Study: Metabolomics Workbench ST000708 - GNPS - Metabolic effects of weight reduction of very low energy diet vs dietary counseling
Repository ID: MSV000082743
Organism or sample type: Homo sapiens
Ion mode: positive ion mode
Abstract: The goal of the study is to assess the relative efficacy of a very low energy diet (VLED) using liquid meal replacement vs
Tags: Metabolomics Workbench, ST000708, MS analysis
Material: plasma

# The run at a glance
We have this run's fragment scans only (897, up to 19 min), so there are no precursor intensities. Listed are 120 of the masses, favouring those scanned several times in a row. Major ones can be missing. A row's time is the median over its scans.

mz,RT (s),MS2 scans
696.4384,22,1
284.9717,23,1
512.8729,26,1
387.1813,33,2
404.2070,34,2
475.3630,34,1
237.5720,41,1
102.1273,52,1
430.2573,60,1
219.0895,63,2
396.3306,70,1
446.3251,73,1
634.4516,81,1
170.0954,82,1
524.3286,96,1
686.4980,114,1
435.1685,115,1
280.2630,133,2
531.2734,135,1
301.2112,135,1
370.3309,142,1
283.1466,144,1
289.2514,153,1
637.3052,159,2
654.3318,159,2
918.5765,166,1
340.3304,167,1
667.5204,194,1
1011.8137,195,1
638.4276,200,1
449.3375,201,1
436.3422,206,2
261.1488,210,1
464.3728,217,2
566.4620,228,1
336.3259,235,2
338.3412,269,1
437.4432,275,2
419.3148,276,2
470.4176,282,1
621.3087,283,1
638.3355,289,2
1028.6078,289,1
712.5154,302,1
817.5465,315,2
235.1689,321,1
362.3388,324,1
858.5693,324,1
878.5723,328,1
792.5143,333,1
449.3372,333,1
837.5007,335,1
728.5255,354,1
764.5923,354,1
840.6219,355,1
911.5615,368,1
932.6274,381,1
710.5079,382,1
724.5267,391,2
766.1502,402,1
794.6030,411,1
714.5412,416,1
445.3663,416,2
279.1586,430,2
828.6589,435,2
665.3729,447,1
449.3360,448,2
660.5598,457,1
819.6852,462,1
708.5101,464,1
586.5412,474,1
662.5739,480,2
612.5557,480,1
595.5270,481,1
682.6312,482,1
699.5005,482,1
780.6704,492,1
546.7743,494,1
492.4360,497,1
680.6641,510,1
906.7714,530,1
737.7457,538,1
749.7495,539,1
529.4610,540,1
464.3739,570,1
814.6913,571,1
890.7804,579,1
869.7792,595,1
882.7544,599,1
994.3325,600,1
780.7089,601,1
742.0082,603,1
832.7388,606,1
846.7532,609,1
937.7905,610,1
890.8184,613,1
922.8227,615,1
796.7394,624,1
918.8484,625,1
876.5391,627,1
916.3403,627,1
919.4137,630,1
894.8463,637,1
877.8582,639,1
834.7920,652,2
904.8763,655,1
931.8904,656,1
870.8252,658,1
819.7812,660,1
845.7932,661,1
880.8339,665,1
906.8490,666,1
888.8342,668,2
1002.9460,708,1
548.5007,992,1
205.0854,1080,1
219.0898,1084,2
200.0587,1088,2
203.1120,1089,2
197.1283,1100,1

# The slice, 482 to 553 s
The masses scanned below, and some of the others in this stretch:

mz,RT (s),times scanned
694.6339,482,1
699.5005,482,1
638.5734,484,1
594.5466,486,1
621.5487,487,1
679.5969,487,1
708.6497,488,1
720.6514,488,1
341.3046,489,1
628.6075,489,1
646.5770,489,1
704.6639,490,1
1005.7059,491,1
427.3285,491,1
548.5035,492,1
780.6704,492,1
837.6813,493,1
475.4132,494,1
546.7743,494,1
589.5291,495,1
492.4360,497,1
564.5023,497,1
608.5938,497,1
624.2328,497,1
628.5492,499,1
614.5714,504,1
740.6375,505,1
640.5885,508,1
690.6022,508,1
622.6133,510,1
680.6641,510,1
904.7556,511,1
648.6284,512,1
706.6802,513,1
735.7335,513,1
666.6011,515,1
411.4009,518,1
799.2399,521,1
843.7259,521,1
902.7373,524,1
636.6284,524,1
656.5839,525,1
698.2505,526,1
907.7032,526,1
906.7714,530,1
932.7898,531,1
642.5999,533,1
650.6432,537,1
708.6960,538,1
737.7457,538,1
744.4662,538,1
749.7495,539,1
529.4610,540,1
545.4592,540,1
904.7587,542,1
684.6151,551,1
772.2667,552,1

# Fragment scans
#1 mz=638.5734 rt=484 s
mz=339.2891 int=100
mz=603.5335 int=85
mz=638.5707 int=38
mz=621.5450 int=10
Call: diacylglycerol; DG 18:1_18:1; C39H72O5; [M+NH4]+.
Fragment ions:
m/z 638.5707 C39H76NO5+ precursor
m/z 621.5450 C39H73O5+ (loss of NH3)
m/z 603.5335 C39H71O4+ (loss of H2O + NH3)
m/z 339.2891 C21H39O3+

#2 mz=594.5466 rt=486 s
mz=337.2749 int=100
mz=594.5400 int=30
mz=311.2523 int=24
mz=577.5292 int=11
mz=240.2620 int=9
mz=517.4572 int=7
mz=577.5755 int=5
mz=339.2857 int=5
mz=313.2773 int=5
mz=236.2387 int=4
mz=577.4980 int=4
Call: Ion formula probably C37H72NO4+. Another ion of the same compound would help confirm this.
Fragment ions:
m/z 594.5400 C37H72NO4+ precursor
m/z 337.2749 C21H37O3+

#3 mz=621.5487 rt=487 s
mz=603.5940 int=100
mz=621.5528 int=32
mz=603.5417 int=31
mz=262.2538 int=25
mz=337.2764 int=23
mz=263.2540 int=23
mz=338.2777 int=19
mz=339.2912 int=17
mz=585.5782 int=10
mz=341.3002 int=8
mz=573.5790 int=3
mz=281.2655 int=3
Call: Appears at about the same time as scan 1, and the two masses fit one molecule, C39H72O5, as [M+NH4]+ there and [M+H]+ here. So this ion is probably C39H73O5+.

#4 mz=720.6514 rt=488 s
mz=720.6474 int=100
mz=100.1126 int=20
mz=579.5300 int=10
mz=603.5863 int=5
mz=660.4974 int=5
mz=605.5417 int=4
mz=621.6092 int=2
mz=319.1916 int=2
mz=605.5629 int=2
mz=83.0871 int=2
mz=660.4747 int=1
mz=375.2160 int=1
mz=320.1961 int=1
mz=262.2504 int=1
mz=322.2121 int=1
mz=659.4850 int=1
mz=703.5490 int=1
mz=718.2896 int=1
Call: Ion formula probably C45H86NO5+. A better scan would help confirm this.
Structure candidates for C45H85NO5 [M+H]+, most likely first:
0.18 CCCCCCCCC=CCCCCCCCC(=O)OCC(COCCN(CC)CC)OC(=O)CCCCCCCC=CCCCCCCCC
0.82 something else
Fragment ions:
m/z 720.6474 C45H86NO5+ precursor
m/z 605.5629 C43H73O+
m/z 603.5863 C44H75+
m/z 319.1916 C19H27O4+
m/z 100.1126 C6H14N+

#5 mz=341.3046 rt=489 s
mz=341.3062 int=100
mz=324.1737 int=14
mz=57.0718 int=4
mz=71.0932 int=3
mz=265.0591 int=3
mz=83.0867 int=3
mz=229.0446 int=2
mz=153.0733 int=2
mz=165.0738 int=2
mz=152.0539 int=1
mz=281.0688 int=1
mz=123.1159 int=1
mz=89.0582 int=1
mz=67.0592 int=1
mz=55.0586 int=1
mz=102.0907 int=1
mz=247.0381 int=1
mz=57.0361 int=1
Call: Ion formula probably C21H41O3+. A better scan would help confirm this.

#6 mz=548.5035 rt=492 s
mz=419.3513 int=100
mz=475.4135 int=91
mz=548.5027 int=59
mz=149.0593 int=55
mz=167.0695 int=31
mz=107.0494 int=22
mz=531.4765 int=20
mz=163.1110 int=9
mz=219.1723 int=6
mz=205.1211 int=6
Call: Likely Irganox 1076, CCCCCCCCCCCCCCCCCCOC(=O)CCc1cc(C(C)(C)C)c(O)c(C(C)(C)C)c1 or a close isomer (C35H62O3, [M+NH4]+). Class: Fatty Acyls.
Structure candidates for C35H62O3 [M+NH4]+, most likely first:
0.39 Irganox 1076, CCCCCCCCCCCCCCCCCCOC(=O)CCc1cc(C(C)(C)C)c(O)c(C(C)(C)C)c1
0.03 octadecyl 3-(2,3-ditert-butyl-4-hydroxyphenyl)propanoate, CCCCCCCCCCCCCCCCCCOC(=O)CCc1ccc(O)c(C(C)(C)C)c1C(C)(C)C
0.58 something else
Fragment ions:
m/z 548.5027 C35H66NO3+ precursor
m/z 531.4765 C35H63O3+ (loss of NH3)
m/z 475.4135 C31H55O3+ (loss of C4H11N)
m/z 419.3513 C27H47O3+
m/z 205.1211 C13H17O2+
m/z 167.0695 C9H11O3+
m/z 163.1110 C11H15O+
m/z 149.0593 C9H9O2+
m/z 107.0494 C7H7O+

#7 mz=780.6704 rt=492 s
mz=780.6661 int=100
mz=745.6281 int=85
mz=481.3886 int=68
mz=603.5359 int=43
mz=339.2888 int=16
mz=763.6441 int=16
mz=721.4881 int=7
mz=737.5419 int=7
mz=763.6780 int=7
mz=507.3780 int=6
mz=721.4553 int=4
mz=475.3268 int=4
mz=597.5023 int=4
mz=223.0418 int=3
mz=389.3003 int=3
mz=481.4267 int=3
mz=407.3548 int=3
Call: Ion formula probably C47H90NO7+. Class: Glycerolipids.
Fragment ions:
m/z 780.6661 C47H90NO7+ precursor
m/z 763.6441 C47H87O7+ (loss of NH3)
m/z 603.5359 C39H71O4+
m/z 481.3886 C29H53O5+
m/z 339.2888 C21H39O3+

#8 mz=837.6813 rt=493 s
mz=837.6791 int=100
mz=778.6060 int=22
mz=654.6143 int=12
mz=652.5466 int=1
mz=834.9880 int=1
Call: A weak lead: SM 42:1;O2, C47H95N2O6P, [M+Na]+.
Fragment ions:
m/z 837.6791 C47H95N2NaO6P+ precursor
m/z 778.6060 C44H86NNaO6P+ (loss of C3H9N)
m/z 654.6143 C42H81NNaO2+

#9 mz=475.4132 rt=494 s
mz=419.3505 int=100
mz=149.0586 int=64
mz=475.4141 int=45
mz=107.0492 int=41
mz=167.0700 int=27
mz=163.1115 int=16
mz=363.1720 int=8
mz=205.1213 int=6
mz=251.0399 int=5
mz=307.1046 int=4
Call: [M+H]+ of C31H54O3; a weak lead is octadecyl 3-(3-tert-butyl-4-hydroxyphenyl)propanoate, CCCCCCCCCCCCCCCCCCOC(=O)CCc1ccc(O)c(C(C)(C)C)c1 or something close to it. Class: Fatty Acyls.
Fragment ions:
m/z 475.4141 C31H55O3+ precursor
m/z 419.3505 C27H47O3+ (loss of C4H8)
m/z 205.1213 C13H17O2+
m/z 167.0700 C9H11O3+
m/z 163.1115 C11H15O+
m/z 107.0492 C7H7O+

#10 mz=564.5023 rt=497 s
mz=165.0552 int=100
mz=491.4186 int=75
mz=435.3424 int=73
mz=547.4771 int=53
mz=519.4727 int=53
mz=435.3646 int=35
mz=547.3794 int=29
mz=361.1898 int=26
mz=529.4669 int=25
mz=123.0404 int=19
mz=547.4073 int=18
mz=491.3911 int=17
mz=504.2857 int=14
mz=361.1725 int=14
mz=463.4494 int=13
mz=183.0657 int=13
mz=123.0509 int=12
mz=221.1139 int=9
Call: Ion formula probably C35H66NO4+. A better scan would help confirm this.

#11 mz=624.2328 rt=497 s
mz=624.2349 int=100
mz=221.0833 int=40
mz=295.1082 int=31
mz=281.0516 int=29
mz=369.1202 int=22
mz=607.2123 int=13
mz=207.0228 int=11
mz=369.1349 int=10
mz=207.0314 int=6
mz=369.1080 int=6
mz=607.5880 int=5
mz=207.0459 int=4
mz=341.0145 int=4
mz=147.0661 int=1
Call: Reads as siloxane background ion.

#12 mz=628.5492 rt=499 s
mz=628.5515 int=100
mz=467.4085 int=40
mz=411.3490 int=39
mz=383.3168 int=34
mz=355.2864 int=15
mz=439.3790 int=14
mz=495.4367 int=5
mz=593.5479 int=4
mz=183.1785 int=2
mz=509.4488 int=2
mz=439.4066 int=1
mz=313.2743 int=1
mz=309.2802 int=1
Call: triacylglycerol; TG 34:0; C37H70O6; [M+NH4]+.
Fragment ions:
m/z 628.5515 C37H74NO6+ precursor
m/z 467.4085 C29H55O4+
m/z 439.3790 C27H51O4+
m/z 411.3490 C25H47O4+
m/z 383.3168 C23H43O4+

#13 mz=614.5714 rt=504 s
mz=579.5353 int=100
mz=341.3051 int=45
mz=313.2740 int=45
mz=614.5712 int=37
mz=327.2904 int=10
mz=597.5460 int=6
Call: DG 16:0_18:0, C37H72O5, [M+NH4]+; diacylglycerol by its class-specific fragments.
Fragment ions:
m/z 614.5712 C37H76NO5+ precursor
m/z 597.5460 C37H73O5+ (loss of NH3)
m/z 579.5353 C37H71O4+ (loss of H2O + NH3)
m/z 341.3051 C21H41O3+
m/z 327.2904 C20H39O3+
m/z 313.2740 C19H37O3+

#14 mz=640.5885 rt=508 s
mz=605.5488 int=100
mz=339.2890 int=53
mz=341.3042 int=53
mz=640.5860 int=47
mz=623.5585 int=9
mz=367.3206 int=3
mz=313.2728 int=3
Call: Level 3: DG 18:0_18:1 | C39H74O5 | [M+NH4]+.
Fragment ions:
m/z 640.5860 C39H78NO5+ precursor
m/z 623.5585 C39H75O5+ (loss of NH3)
m/z 605.5488 C39H73O4+ (loss of H2O + NH3)
m/z 341.3042 C21H41O3+
m/z 339.2890 C21H39O3+

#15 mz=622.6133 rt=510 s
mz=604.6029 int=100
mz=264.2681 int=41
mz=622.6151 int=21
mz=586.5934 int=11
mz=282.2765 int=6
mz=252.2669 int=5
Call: Likely formula C40H79NO3 ([M+H]+, ion C40H80NO3+). Class: Sphingolipids.
Fragment ions:
m/z 622.6151 C40H80NO3+ precursor
m/z 604.6029 C40H78NO2+ (loss of H2O)
m/z 586.5934 C40H76NO+ (loss of 2 H2O)
m/z 264.2681 C18H34N+

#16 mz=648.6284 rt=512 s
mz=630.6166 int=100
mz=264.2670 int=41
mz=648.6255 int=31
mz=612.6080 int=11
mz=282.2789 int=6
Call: ceramide; Cer 18:1;O2/24:1; C42H81NO3; [M+H]+.
Fragment ions:
m/z 648.6255 C42H82NO3+ precursor
m/z 630.6166 C42H80NO2+ (loss of H2O)
m/z 612.6080 C42H78NO+ (loss of 2 H2O)
m/z 282.2789 C18H36NO+
m/z 264.2670 C18H34N+

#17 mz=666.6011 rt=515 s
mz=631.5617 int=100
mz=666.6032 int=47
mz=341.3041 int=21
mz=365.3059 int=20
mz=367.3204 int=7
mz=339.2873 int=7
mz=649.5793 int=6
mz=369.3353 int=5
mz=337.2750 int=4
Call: Fragments are those of a diacylglycerol. Mass fits DG 38:2, C41H76O5, as [M+NH4]+.
Fragment ions:
m/z 666.6032 C41H80NO5+ precursor
m/z 649.5793 C41H77O5+ (loss of NH3)
m/z 369.3353 C23H45O3+
m/z 367.3204 C23H43O3+
m/z 365.3059 C23H41O3+
m/z 341.3041 C21H41O3+
m/z 339.2873 C21H39O3+
m/z 337.2750 C21H37O3+

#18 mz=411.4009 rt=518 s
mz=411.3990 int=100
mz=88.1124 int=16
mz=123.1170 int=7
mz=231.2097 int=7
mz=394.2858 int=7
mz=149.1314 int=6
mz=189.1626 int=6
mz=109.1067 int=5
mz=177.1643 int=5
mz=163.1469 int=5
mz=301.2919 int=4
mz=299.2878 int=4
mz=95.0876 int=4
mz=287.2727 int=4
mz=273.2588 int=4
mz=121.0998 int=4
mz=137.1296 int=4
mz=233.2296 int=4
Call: By mass alone: 123.1170 C9H15+, 88.1124 C5H14N+.

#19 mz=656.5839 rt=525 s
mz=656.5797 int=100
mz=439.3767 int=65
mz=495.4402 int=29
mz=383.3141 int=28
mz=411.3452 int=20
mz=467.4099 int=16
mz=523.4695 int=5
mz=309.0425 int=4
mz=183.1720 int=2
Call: Lipid: TG 36:0 (C39H74O6, [M+NH4]+).
Fragment ions:
m/z 656.5797 C39H78NO6+ precursor
m/z 523.4695 C33H63O4+
m/z 495.4402 C31H59O4+
m/z 467.4099 C29H55O4+
m/z 439.3767 C27H51O4+
m/z 411.3452 C25H47O4+
m/z 383.3141 C23H43O4+

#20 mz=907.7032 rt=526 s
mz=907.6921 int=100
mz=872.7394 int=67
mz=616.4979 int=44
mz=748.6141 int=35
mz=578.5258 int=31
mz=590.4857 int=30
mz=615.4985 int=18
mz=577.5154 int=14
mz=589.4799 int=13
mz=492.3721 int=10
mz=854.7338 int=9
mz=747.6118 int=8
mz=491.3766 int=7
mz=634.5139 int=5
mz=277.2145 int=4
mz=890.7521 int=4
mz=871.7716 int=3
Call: Composition C55H96NaO8+; not identified further. Another ion of the same compound would help confirm this.

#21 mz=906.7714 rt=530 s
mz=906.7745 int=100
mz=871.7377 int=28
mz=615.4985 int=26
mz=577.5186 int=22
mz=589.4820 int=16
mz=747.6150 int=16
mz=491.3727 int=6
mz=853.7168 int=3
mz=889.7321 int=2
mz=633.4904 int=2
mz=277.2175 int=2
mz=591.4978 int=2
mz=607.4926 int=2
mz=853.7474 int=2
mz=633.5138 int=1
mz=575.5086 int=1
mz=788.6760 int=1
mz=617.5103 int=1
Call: Ion formula probably C55H104NO8+.
Fragment ions:
m/z 906.7745 C55H104NO8+ precursor
m/z 871.7377 C55H99O7+ (loss of H2O + NH3)
m/z 853.7474 C52H101O8+ (loss of C3H3N)
m/z 788.6760 C49H90NO6+
m/z 747.6150 C46H83O7+
m/z 617.5103 C39H69O5+
m/z 607.4926 C37H67O6+
m/z 591.4978 C37H67O5+
m/z 589.4820 C37H65O5+
m/z 577.5186 C37H69O4+
m/z 491.3727 C30H51O5+
m/z 277.2175 C18H29O2+

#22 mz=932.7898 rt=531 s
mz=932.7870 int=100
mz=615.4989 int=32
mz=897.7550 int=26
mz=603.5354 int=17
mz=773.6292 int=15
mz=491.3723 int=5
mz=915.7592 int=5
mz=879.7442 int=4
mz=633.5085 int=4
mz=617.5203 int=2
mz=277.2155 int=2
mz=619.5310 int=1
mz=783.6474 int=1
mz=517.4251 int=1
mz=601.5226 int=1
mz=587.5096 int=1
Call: Ion formula probably C57H106NO8+.
Fragment ions:
m/z 932.7870 C57H106NO8+ precursor
m/z 915.7592 C57H103O8+ (loss of NH3)
m/z 897.7550 C57H101O7+ (loss of H2O + NH3)
m/z 879.7442 C57H99O6+ (loss of 2 H2O + NH3)
m/z 773.6292 C48H85O7+
m/z 633.5085 C39H69O6+
m/z 619.5310 C39H71O5+
m/z 615.4989 C39H67O5+
m/z 603.5354 C39H71O4+
m/z 491.3723 C30H51O5+
m/z 277.2155 C18H29O2+

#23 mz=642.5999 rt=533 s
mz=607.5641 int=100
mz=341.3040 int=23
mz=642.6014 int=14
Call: diacylglycerol; DG 18:0_18:0; C39H76O5; [M+NH4]+.
Fragment ions:
m/z 642.6014 C39H80NO5+ precursor
m/z 607.5641 C39H75O4+ (loss of H2O + NH3)
m/z 341.3040 C21H41O3+

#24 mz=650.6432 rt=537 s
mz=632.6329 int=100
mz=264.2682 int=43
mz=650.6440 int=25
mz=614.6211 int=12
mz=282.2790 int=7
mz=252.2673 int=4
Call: Level 3: Cer 18:1;O2/24:0 | C42H83NO3 | [M+H]+. Double-bond positions are not determined.
Fragment ions:
m/z 650.6440 C42H84NO3+ precursor
m/z 632.6329 C42H82NO2+ (loss of H2O)
m/z 614.6211 C42H80NO+ (loss of 2 H2O)
m/z 282.2790 C18H36NO+
m/z 264.2682 C18H34N+

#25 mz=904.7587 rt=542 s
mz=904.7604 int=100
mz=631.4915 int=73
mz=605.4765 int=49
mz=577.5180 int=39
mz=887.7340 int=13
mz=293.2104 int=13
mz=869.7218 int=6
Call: Tentative: TG 52:4;O2 (C55H98O8, [M+NH4]+). Class: triacylglycerol.
Fragment ions:
m/z 904.7604 C55H102NO8+ precursor
m/z 887.7340 C55H99O8+ (loss of NH3)
m/z 631.4915 C39H67O6+
m/z 605.4765 C37H65O6+
m/z 577.5180 C37H69O4+
m/z 293.2104 C18H29O3+

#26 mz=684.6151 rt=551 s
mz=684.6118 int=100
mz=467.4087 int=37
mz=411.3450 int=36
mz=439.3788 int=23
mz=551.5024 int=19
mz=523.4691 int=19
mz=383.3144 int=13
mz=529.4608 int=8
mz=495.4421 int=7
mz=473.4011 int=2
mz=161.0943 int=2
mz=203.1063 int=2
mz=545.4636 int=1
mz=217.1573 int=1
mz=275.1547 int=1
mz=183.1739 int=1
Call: triacylglycerol; TG 38:0; C41H78O6; [M+NH4]+. Only the total of carbons and double bonds is known.
Fragment ions:
m/z 684.6118 C41H82NO6+ precursor
m/z 551.5024 C35H67O4+
m/z 523.4691 C33H63O4+
m/z 495.4421 C31H59O4+
m/z 467.4087 C29H55O4+
m/z 439.3788 C27H51O4+
m/z 411.3450 C25H47O4+
m/z 383.3144 C23H43O4+
m/z 203.1063 C13H15O2+

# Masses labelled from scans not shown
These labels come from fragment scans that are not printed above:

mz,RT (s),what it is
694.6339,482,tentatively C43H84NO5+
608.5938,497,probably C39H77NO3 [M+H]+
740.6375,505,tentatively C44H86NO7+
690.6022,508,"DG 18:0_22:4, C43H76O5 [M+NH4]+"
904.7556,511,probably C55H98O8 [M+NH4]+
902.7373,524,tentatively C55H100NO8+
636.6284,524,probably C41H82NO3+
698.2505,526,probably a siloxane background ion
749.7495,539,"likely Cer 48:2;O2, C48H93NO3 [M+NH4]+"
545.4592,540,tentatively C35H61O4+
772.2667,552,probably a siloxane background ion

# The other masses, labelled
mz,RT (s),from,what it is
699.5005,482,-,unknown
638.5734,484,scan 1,"DG 18:1_18:1, C39H72O5 [M+NH4]+"
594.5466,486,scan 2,tentatively C37H72NO4+
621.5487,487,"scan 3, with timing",probably [M+H]+ of the molecule that gives 638.5734 (DG 18:1_18:1)
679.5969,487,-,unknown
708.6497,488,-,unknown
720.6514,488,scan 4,tentatively C45H86NO5+
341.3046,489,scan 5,tentatively C21H41O3+
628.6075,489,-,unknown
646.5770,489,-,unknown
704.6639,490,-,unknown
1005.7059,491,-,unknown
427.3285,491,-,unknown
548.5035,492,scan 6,"likely Irganox 1076 or an isomer, C35H62O3 [M+NH4]+, usually a lab contaminant"
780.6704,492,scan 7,tentatively C47H90NO7+
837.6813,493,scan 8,"tentatively SM 42:1;O2, C47H95N2O6P [M+Na]+"
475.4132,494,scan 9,"tentatively octadecyl 3-(3-tert-butyl-4-hydroxyphenyl)propanoate or an isomer, C31H54O3 [M+H]+, usually a lab contaminant"
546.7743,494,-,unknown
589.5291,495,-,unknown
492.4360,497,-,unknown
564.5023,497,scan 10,tentatively C35H66NO4+
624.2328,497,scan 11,probably a siloxane background ion
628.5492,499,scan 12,"TG 34:0, C37H70O6 [M+NH4]+"
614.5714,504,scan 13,"DG 16:0_18:0, C37H72O5 [M+NH4]+"
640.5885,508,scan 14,"DG 18:0_18:1, C39H74O5 [M+NH4]+"
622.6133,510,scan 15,probably C40H79NO3 [M+H]+
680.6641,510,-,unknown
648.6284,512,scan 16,"Cer 18:1;O2/24:1, C42H81NO3 [M+H]+"
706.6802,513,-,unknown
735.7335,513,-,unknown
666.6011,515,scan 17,"DG 38:2, C41H76O5 [M+NH4]+"
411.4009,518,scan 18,unknown
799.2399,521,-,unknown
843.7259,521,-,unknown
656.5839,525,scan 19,"TG 36:0, C39H74O6 [M+NH4]+"
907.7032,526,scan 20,probably C55H96NaO8+
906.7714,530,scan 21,tentatively C55H104NO8+
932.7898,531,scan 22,tentatively C57H106NO8+
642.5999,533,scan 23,"DG 18:0_18:0, C39H76O5 [M+NH4]+"
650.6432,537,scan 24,"Cer 18:1;O2/24:0, C42H83NO3 [M+H]+"
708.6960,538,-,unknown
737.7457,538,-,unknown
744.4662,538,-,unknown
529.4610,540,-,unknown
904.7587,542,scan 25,"tentatively TG 52:4;O2 or an isomer, C55H98O8 [M+NH4]+"
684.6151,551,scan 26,"TG 38:0, C41H78O6 [M+NH4]+"

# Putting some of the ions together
- At 484 s, 2 masses probably come from one molecule, DG 18:1_18:1 (C39H72O5): 638.5734 [M+NH4]+ and 621.5487 [M+H]+.